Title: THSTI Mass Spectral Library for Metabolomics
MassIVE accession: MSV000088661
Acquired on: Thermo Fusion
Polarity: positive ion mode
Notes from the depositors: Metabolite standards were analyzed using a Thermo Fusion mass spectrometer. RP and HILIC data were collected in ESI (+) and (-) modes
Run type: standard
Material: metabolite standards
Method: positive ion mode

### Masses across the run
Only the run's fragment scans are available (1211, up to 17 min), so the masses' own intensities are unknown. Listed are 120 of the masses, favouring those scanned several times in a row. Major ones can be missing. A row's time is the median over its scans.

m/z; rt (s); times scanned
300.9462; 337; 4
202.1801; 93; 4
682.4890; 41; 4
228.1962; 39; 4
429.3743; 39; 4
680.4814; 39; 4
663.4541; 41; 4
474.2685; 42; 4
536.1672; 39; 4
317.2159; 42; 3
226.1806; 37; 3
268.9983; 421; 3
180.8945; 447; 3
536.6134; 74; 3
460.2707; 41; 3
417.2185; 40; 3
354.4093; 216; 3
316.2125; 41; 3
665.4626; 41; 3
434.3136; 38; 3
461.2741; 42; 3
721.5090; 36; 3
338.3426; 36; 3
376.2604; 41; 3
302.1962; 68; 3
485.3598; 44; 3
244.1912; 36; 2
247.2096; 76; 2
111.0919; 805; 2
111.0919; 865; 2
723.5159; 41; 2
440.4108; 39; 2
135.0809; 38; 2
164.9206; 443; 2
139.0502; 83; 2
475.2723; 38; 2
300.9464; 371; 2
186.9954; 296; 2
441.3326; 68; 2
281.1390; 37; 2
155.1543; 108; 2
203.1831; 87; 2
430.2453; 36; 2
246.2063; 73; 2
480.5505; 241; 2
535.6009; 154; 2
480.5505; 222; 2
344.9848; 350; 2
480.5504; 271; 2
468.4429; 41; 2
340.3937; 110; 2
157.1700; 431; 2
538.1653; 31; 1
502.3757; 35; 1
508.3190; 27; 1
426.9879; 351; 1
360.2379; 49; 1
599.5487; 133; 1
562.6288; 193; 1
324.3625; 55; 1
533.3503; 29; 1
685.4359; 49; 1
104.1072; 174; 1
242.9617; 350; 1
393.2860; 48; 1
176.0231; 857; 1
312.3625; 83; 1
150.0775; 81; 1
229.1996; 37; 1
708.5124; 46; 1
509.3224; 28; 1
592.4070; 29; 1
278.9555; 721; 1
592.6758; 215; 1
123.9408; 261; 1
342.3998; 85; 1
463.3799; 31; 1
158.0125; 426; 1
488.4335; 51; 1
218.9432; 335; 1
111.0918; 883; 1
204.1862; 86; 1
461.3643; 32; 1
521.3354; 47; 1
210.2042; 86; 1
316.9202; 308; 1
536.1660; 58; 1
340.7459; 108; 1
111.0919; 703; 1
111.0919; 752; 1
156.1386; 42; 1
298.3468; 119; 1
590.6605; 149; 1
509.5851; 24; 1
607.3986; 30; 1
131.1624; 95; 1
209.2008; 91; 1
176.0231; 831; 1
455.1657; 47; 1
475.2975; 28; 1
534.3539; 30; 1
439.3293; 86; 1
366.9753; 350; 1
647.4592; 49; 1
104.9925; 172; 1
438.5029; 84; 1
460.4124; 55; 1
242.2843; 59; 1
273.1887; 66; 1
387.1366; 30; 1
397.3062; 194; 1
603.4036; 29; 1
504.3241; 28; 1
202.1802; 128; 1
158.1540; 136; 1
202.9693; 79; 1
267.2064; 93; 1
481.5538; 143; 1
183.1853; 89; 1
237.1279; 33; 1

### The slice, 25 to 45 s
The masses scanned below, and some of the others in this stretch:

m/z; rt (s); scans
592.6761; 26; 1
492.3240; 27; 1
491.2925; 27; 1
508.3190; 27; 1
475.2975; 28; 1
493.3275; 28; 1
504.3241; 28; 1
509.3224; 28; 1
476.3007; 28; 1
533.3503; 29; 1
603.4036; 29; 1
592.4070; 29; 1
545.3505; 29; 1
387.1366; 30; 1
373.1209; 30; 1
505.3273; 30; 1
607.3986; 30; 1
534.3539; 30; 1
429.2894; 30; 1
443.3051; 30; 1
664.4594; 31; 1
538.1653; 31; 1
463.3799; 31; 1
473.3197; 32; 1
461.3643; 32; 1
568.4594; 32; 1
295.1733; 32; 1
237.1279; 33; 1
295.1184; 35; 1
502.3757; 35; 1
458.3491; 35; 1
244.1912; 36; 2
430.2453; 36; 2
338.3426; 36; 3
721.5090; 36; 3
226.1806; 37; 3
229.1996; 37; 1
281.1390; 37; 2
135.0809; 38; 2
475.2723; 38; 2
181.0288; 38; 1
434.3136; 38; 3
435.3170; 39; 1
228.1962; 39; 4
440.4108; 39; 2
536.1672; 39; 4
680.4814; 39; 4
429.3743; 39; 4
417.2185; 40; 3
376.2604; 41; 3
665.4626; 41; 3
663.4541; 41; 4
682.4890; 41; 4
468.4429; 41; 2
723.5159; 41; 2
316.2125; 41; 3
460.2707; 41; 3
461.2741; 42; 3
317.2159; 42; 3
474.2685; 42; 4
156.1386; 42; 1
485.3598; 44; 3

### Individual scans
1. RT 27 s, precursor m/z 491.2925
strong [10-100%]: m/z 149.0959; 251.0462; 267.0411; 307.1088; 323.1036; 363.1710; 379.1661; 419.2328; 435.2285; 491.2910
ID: Likely formula C28H43O5P ([M+H]+, ion C28H44O5P+). (p = 0.75).
Assigned peaks:
149.0959 C10H13O+
251.0462 C12H12O4P+
267.0411 C12H12O5P+
307.1088 C16H20O4P+ (loss of C12H24O)
323.1036 C16H20O5P+ (loss of C12H24)
363.1710 C20H28O4P+ (loss of C8H16O)
379.1661 C20H28O5P+ (loss of C8H16)
435.2285 C24H36O5P+ (loss of C4H8)
491.2910 C28H44O5P+ (precursor)

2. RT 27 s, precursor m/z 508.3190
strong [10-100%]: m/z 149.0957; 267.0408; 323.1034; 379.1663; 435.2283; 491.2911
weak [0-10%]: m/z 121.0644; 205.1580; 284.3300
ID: Appears at about the same time as scan 1, and the two masses fit one molecule, C28H43O5P, as [M+H]+ there and [M+NH4]+ here. So this ion is probably C28H47NO5P+.
Assigned peaks:
121.0644 C8H9O+
149.0957 C10H13O+
205.1580 C14H21O+
323.1034 C16H20O5P+ (loss of C12H27N)
379.1663 C20H28O5P+ (loss of C8H19N)
435.2283 C24H36O5P+ (loss of C4H11N)
491.2911 C28H44O5P+ (loss of NH3)

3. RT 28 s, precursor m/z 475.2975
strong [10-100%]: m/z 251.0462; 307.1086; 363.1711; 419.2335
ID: [M+H]+ of C28H43O4P; best candidate, uncertain: bis(2,4-ditert-butylphenyl) hydrogen phosphate, CC(C)(C)c1ccc(OP(=O)(O)Oc2ccc(C(C)(C)C)cc2C(C)(C)C)c(C(C)(C)C)c1. (p = 0.59).
Assigned peaks:
251.0462 C12H12O4P+
307.1086 C16H20O4P+ (loss of C12H24)
363.1711 C20H28O4P+ (loss of C8H16)
419.2335 C24H36O4P+ (loss of C4H8)
Candidates for C28H43O4P [M+H]+, with the chance of each:
bis(2,4-ditert-butylphenyl) hydrogen phosphate, CC(C)(C)c1ccc(OP(=O)(O)Oc2ccc(C(C)(C)C)cc2C(C)(C)C)c(C(C)(C)C)c1 (0.59)
none of these (0.41)

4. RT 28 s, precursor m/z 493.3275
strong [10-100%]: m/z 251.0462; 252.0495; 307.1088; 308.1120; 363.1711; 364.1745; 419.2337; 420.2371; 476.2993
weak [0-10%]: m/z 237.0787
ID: Ion formula C28H47NO4P+; adduct and structure open. The selected precursor is its M+1 isotope peak.

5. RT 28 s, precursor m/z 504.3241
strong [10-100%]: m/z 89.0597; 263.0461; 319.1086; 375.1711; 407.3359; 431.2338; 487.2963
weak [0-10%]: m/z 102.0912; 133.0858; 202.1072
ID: [M+NH4]+ of C29H43O4P; best candidate, uncertain: CC(C)(C)c1cc2c(c(C(C)(C)C)c1)OP(=O)(O)Oc1c(cc(C(C)(C)C)cc1C(C)(C)C)C2. This scan alone may not settle the call. (p = 0.57).
Assigned peaks:
263.0461 C13H12O4P+
319.1086 C17H20O4P+ (loss of C12H27N)
375.1711 C21H28O4P+ (loss of C8H19N)
431.2338 C25H36O4P+ (loss of C4H11N)
487.2963 C29H44O4P+ (loss of NH3)
Candidates for C29H43O4P [M+NH4]+, with the chance of each:
CC(C)(C)c1cc2c(c(C(C)(C)C)c1)OP(=O)(O)Oc1c(cc(C(C)(C)C)cc1C(C)(C)C)C2 (0.57)
none of these (0.43)

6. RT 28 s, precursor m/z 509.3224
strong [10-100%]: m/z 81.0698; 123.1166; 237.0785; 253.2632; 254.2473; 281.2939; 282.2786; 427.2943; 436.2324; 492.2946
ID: Ion formula probably C27H45N2O7+. (p = 0.84).
Assigned peaks:
81.0698 C6H9+
123.1166 C9H15+
237.0785 C15H11NO2+•
253.2632 C16H33N2+
254.2473 C16H32NO+
282.2786 C18H36NO+
427.2943 C23H41NO6+•
436.2324 C23H34NO7+ (loss of C4H11N)
492.2946 C27H42NO7+ (loss of NH3)

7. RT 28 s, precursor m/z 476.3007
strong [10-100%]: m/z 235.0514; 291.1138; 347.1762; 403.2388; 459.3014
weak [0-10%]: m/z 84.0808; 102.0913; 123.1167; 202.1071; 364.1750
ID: [M+H]+ of C28H43O4P; best candidate, uncertain: bis(2,4-ditert-butylphenyl) hydrogen phosphate, CC(C)(C)c1ccc(OP(=O)(O)Oc2ccc(C(C)(C)C)cc2C(C)(C)C)c(C(C)(C)C)c1. The selected precursor is its M+1 isotope peak. (p = 0.54)

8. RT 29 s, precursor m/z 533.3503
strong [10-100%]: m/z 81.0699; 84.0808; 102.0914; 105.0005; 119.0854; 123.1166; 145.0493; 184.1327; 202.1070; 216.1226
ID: Ion formula C30H50N2O4P+; adduct and structure open. This ion alone may not settle the call.

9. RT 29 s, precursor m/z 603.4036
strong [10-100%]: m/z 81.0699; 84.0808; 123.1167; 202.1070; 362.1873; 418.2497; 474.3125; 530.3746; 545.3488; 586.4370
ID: Small ions: 123.1167 C9H15+, 84.0808 C5H10N+, 81.0699 C6H9+. Possible markers: 84.0808 (lysine or pipecolate immonium). Formula: undetermined. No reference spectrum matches.

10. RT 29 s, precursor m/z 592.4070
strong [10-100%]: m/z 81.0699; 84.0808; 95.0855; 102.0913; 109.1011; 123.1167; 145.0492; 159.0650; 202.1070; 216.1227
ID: Small ions: 123.1167 C9H15+, 109.1011 C8H13+, 102.0913 C5H12NO+, 95.0855 C7H11+, 84.0808 C5H10N+, 81.0699 C6H9+. Possible markers: 84.0808 (lysine or pipecolate immonium). Tentative formulas, best first: C30H58NO10+, score 0.16. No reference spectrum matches.

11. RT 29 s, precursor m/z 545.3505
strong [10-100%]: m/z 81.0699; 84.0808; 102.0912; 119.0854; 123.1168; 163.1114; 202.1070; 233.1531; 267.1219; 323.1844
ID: Small ions: 163.1114 C11H15O+, 123.1168 C9H15+, 119.0854 C9H11+, 102.0912 C5H12NO+, 84.0808 C5H10N+, 81.0699 C6H9+. Possible markers: 84.0808 (lysine or pipecolate immonium). Formula: undetermined. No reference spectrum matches.

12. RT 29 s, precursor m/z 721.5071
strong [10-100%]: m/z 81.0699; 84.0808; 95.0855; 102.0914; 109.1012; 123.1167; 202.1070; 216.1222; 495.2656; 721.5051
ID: Ion formula C44H70N2O4P+; adduct and structure open. This ion alone may not settle the call. (p = 0.90).
Assigned peaks:
81.0699 C6H9+
84.0808 C5H10N+
95.0855 C7H11+
102.0914 C5H12NO+
109.1012 C8H13+
123.1167 C9H15+
495.2656 C30H40O4P+
721.5051 C44H70N2O4P+ (precursor)

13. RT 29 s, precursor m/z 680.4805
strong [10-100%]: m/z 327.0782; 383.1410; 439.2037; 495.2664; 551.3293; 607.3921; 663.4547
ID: Likely Tris(2,4-di-tert-butylphenyl)phosphate, CC(C)(C)c1ccc(OP(=O)(Oc2ccc(C(C)(C)C)cc2C(C)(C)C)Oc2ccc(C(C)(C)C)cc2C(C)(C)C)c(C(C)(C)C)c1 (C42H63O4P, [M+NH4]+). (p = 0.84).
Assigned peaks:
327.0782 C18H16O4P+
383.1410 C22H24O4P+
439.2037 C26H32O4P+
495.2664 C30H40O4P+ (loss of C12H27N)
551.3293 C34H48O4P+ (loss of C8H19N)
607.3921 C38H56O4P+ (loss of C4H11N)
663.4547 C42H64O4P+ (loss of NH3)
Candidates for C42H63O4P [M+NH4]+, with the chance of each:
Tris(2,4-di-tert-butylphenyl)phosphate, CC(C)(C)c1ccc(OP(=O)(Oc2ccc(C(C)(C)C)cc2C(C)(C)C)Oc2ccc(C(C)(C)C)cc2C(C)(C)C)c(C(C)(C)C)c1 (0.84)
none of these (0.16)

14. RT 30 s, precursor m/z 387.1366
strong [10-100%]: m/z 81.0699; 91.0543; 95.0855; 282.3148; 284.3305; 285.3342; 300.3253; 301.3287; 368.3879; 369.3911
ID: Small ions: 95.0855 C7H11+, 91.0543 C7H7+, 81.0699 C6H9+. Possible markers: 91.0543 (benzyl or tropylium). Formula: undetermined. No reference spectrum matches.

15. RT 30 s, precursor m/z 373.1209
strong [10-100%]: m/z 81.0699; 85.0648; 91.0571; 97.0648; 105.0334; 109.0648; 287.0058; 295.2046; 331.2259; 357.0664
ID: Small ions: 109.0648 C7H9O+, 97.0648 C6H9O+, 85.0648 C5H9O+, 81.0699 C6H9+. Tentative formulas, best first: C20H22O5P+, score 0.09. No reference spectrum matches.

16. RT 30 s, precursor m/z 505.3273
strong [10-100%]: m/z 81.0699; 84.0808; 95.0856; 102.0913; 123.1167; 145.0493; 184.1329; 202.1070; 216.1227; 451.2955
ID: Mass differences fit 3 H2O to 451.2955. Tentative formulas, best first: C28H45N2O6+, score 0.60. If C28H45N2O6+: peaks explained: 451.2955 C28H39N2O3+, 216.1227 C10H18NO4+, 202.1070 C9H16NO4+, 184.1329 C10H18NO2+, 145.0493 C6H9O4+, 123.1167 C9H15+, 102.0913 C5H12NO+, 95.0856 C7H11+, 84.0808 C5H10N+, 81.0699 C6H9+. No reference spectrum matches.

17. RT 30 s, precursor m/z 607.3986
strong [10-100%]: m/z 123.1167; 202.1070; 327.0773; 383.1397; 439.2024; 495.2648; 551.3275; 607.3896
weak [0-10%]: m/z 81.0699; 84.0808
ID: Small ions: 123.1167 C9H15+, 84.0808 C5H10N+, 81.0699 C6H9+. Formula: undetermined. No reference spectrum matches.

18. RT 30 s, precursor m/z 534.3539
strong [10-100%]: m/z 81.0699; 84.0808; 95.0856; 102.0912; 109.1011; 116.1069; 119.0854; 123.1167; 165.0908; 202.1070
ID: Small ions: 123.1167 C9H15+, 119.0854 C9H11+, 116.1069 C6H14NO+, 109.1011 C8H13+, 102.0912 C5H12NO+, 95.0856 C7H11+, 84.0808 C5H10N+, 81.0699 C6H9+. Possible markers: 84.0808 (lysine or pipecolate immonium). Tentative formulas, best first: C29H48N3O6+, score 0.31; C25H54NNaO7P+, score 0.23; C27H53NO7P+, score 0.14. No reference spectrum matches.

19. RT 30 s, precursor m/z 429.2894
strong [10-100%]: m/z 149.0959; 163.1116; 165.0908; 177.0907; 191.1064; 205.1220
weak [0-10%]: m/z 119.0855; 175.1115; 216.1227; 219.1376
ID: Small ions: 163.1116 C11H15O+, 149.0959 C10H13O+, 119.0855 C9H11+. Tentative formulas, best first: C21H41N4O3S+, score 0.13. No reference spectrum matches.

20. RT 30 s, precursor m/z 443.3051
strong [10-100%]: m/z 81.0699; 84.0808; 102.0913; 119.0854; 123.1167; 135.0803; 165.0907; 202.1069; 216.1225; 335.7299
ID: Small ions: 135.0803 C9H11O+, 123.1167 C9H15+, 119.0854 C9H11+, 102.0913 C5H12NO+, 84.0808 C5H10N+, 81.0699 C6H9+. Possible markers: 84.0808 (lysine or pipecolate immonium). Formula: undetermined. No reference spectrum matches.

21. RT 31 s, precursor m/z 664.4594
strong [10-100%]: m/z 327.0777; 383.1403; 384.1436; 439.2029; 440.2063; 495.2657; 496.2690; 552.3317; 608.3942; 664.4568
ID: Ion formula probably C42H64O4P+. The selected precursor is its M+1 isotope peak.

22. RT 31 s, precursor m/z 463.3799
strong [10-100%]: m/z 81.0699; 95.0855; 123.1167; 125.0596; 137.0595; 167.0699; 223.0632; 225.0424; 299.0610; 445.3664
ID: Small ions: 125.0596 C7H9O2+, 123.1167 C9H15+, 95.0855 C7H11+, 81.0699 C6H9+. Formula: undetermined. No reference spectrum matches.

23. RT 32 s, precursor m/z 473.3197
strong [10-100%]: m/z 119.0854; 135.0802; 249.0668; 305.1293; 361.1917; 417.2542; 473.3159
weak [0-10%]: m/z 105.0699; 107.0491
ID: Likely formula C29H45O3P ([M+H]+, ion C29H46O3P+). (p = 0.87). Likely class: Benzene and substituted derivatives.
Assigned peaks:
105.0699 C8H9+
119.0854 C9H11+
249.0668 C13H14O3P+
305.1293 C17H22O3P+ (loss of C12H24)
361.1917 C21H30O3P+ (loss of C8H16)
417.2542 C25H38O3P+ (loss of C4H8)
473.3159 C29H46O3P+ (precursor)
Candidates for C29H45O3P [M+H]+, with the chance of each:
CC(C)(C)c1ccc(OP(C)(=O)Oc2ccc(C(C)(C)C)cc2C(C)(C)C)c(C(C)(C)C)c1 (0.25)
bis(2,4-ditert-butylphenyl) methyl phosphite, COP(Oc1ccc(C(C)(C)C)cc1C(C)(C)C)Oc1ccc(C(C)(C)C)cc1C(C)(C)C (0.14)
Cc1cc(C(C)(C)C)c(OP(O)Oc2ccc(C(C)(C)C)cc2C(C)(C)C)c(C(C)(C)C)c1 (0.11)
none of these (0.50)

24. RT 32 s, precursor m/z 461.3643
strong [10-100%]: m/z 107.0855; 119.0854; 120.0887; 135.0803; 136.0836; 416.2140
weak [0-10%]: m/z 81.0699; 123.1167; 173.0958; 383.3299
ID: Small ions: 135.0803 C9H11O+, 123.1167 C9H15+, 119.0854 C9H11+, 107.0855 C8H11+, 81.0699 C6H9+. Formula: undetermined. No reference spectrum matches.

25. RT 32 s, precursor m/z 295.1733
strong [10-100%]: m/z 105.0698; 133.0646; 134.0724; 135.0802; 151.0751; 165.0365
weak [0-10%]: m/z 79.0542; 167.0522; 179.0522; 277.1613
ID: Ion formula probably C17H27O2S+. (p = 0.79).
Assigned peaks:
79.0542 C6H7+
105.0698 C8H9+ (loss of C9H18O2S)
133.0646 C9H9O+ (loss of C8H18OS)
134.0724 C9H10O+•
135.0802 C9H11O+ (loss of C8H16OS)
151.0751 C9H11O2+ (loss of C8H16S)
165.0365 C9H9OS+ (loss of C8H18O)
167.0522 C9H11OS+ (loss of C8H16O)
179.0522 C10H11OS+ (loss of C7H16O)
277.1613 C17H25OS+ (loss of H2O)

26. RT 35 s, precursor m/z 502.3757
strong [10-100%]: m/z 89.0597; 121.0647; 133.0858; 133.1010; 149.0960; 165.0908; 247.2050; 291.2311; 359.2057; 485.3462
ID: Tentatively CCCCCCCCCc1ccc(OCCOCCOCCOCCOCCOCCO)cc1 or a related isomer (C27H48O7, [M+NH4]+). (p = 0.52).
Assigned peaks:
121.0647 C8H9O+
133.1010 C10H13+
149.0960 C10H13O+
165.0908 C10H13O2+
247.2050 C17H27O+
359.2057 C18H31O7+ (loss of C9H21N)
485.3462 C27H49O7+ (loss of NH3)
Candidates for C27H48O7 [M+NH4]+, with the chance of each:
CCCCCCCCCc1ccc(OCCOCCOCCOCCOCCOCCO)cc1 (0.32)
CCCCCCC(C)(C)c1ccc(OCCOCCOCCOCCOCCOCCO)cc1 (0.08)
CCCCCCCCCc1ccccc1OCCOCCOCCOCCOCCOCCO (0.06)
CCC(C)(C)CC(C)(C)c1ccc(OCCOCCOCCOCCOCCOCCO)cc1 (in silico) (0.03)
none of these (0.51)

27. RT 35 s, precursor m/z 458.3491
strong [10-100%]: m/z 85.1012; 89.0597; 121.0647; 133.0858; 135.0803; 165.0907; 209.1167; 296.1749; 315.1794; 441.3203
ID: Likely formula C25H44O6 ([M+NH4]+, ion C25H48NO6+). (p = 0.97).
Assigned peaks:
85.1012 C6H13+
121.0647 C8H9O+
135.0803 C9H11O+
165.0907 C10H13O2+
209.1167 C12H17O3+
315.1794 C16H27O6+ (loss of C9H21N)
441.3203 C25H45O6+ (loss of NH3)
Candidates for C25H44O6 [M+NH4]+, with the chance of each:
CCCCCCC(C)(C)c1ccc(OCCOCCOCCOCCOCCO)cc1 (0.28)
CCCCCCCCCc1ccc(OCCOCCOCCOCCOCCO)cc1 (0.14)
none of these (0.58)

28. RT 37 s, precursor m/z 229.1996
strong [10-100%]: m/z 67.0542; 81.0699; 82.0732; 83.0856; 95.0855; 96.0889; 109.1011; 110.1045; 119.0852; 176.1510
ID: Ion formula C13H26NO2+; adduct and structure open. The selected precursor is its M+1 isotope peak. (p = 0.98)

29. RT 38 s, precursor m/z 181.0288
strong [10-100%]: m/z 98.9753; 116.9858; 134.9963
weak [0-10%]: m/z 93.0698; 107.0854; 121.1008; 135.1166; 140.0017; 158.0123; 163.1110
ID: Likely inorganic or metal-containing ion. (p = 0.80)

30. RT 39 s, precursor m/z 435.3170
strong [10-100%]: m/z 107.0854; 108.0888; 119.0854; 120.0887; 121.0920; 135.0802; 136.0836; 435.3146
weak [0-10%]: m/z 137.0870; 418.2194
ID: Small ions: 135.0802 C9H11O+, 119.0854 C9H11+, 107.0854 C8H11+. Formula: undetermined. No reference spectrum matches.

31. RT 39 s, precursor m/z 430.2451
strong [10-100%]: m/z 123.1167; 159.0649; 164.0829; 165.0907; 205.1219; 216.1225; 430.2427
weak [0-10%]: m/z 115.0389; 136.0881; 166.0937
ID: [M+H]+ of C21H35NO8; best candidate, uncertain: COC(=O)CCC(=O)OCCN1C(C)(C)CC(OC(=O)CCC(=O)OC)CC1(C)C. This scan alone may not settle the call. (p = 0.60).
Assigned peaks:
115.0389 C5H7O3+
123.1167 C9H15+
159.0649 C7H11O4+
164.0829 C10H12O2+•
165.0907 C10H13O2+
205.1219 C13H17O2+
216.1225 C10H18NO4+
430.2427 C21H36NO8+ (precursor)
Candidates for C21H35NO8 [M+H]+, with the chance of each:
COC(=O)CCC(=O)OCCN1C(C)(C)CC(OC(=O)CCC(=O)OC)CC1(C)C (0.60)
none of these (0.40)

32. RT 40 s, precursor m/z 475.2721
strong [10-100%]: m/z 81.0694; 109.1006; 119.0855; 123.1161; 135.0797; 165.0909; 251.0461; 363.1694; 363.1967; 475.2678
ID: Small ions: 119.0855 C9H11+, 81.0694 C6H9+. Formula: undetermined. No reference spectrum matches.

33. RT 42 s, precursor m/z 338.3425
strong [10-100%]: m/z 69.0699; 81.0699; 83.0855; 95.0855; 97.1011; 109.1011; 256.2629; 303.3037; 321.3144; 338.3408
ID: Likely formula C22H43NO ([M+H]+, ion C22H44NO+). (p = 0.75).
Assigned peaks:
69.0699 C5H9+
81.0699 C6H9+
83.0855 C6H11+
95.0855 C7H11+
97.1011 C7H13+
109.1011 C8H13+
256.2629 C16H34NO+ (loss of C6H10)
303.3037 C22H39+ (loss of H2O + NH3)
321.3144 C22H41O+ (loss of NH3)
338.3408 C22H44NO+ (precursor)

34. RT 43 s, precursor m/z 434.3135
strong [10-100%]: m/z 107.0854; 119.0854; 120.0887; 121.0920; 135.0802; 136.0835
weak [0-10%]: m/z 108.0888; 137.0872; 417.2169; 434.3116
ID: Small ions: 135.0802 C9H11O+, 119.0854 C9H11+, 107.0854 C8H11+. Formula: undetermined. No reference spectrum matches.

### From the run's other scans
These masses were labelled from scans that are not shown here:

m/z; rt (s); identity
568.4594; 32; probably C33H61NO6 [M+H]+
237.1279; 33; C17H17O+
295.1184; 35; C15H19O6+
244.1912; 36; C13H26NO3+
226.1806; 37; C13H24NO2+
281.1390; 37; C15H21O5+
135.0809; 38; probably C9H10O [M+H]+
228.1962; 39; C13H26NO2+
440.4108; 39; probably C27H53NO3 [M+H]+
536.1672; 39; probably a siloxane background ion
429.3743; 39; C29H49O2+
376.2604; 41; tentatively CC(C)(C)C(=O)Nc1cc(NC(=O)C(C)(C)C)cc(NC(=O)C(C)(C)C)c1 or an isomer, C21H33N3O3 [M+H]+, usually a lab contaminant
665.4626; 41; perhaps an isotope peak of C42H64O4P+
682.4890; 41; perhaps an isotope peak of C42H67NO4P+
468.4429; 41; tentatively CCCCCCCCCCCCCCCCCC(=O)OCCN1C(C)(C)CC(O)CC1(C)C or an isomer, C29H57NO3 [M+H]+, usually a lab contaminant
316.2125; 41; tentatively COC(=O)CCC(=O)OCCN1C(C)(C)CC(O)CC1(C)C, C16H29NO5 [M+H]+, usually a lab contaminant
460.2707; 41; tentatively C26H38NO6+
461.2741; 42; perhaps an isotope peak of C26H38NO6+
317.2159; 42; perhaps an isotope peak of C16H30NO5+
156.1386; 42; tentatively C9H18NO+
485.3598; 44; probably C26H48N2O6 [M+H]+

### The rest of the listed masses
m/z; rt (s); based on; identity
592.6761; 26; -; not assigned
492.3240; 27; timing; probably [M+NH4]+ of the molecule that gives 475.2975 (C28H43O4P), usually a lab contaminant
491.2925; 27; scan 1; probably C28H43O5P [M+H]+
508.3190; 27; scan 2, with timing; probably [M+NH4]+ of the molecule that gives 491.2925 (C28H43O5P)
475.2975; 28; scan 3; tentatively bis(2,4-ditert-butylphenyl) hydrogen phosphate, C28H43O4P [M+H]+, usually a lab contaminant
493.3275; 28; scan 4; perhaps an isotope peak of C28H47NO4P+
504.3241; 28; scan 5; tentatively CC(C)(C)c1cc2c(c(C(C)(C)C)c1)OP(=O)(O)Oc1c(cc(C(C)(C)C)cc1C(C)(C)C)C2, C29H43O4P [M+NH4]+, usually a lab contaminant
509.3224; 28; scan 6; tentatively C27H45N2O7+
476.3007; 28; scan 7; perhaps an isotope peak of C28H44O4P+
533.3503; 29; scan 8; probably C30H50N2O4P+
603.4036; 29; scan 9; not assigned
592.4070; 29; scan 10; not assigned
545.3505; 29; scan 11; not assigned
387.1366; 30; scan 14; not assigned
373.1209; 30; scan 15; not assigned
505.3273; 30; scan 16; not assigned
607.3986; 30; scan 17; not assigned
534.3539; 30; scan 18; not assigned
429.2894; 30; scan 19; not assigned
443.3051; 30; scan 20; not assigned
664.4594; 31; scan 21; perhaps an isotope peak of C42H64O4P+
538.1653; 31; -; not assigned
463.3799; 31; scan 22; not assigned
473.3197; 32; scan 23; probably C29H45O3P [M+H]+
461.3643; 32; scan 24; not assigned
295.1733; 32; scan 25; tentatively C17H27O2S+
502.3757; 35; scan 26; tentatively CCCCCCCCCc1ccc(OCCOCCOCCOCCOCCOCCO)cc1 or an isomer, C27H48O7 [M+NH4]+, usually a lab contaminant
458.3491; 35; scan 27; probably C25H44O6 [M+NH4]+
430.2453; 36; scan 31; tentatively COC(=O)CCC(=O)OCCN1C(C)(C)CC(OC(=O)CCC(=O)OC)CC1(C)C, C21H35NO8 [M+H]+, usually a lab contaminant
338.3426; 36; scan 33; probably C22H43NO [M+H]+
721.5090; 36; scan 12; probably C44H70N2O4P+
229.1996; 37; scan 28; perhaps an isotope peak of C13H26NO2+
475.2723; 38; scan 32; not assigned
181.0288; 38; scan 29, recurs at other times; probably an inorganic or metal-containing ion (perhaps background, or a peak's tail)
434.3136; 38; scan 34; not assigned
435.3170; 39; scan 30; not assigned
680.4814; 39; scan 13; likely Tris(2,4-di-tert-butylphenyl)phosphate, C42H63O4P [M+NH4]+, usually a lab contaminant
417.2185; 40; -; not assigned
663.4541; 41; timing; probably [M+H]+ of the molecule that gives 680.4814 (likely Tris(2,4-di-tert-butylphenyl)phosphate), usually a lab contaminant
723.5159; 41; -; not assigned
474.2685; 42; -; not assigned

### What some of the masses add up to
- At 27 s, 2 masses probably come from one molecule, C28H43O5P: 491.2925 [M+H]+ and 508.3190 [M+NH4]+.
- At 28 s, 2 masses probably come from one molecule, tentatively bis(2,4-ditert-butylphenyl) hydrogen phosphate (C28H43O4P), usually a lab contaminant: 475.2975 [M+H]+ and 492.3240 [M+NH4]+.
- At 39 s, 2 masses probably come from one molecule, likely Tris(2,4-di-tert-butylphenyl)phosphate (C42H63O4P), usually a lab contaminant: 680.4814 [M+NH4]+ and 663.4541 [M+H]+.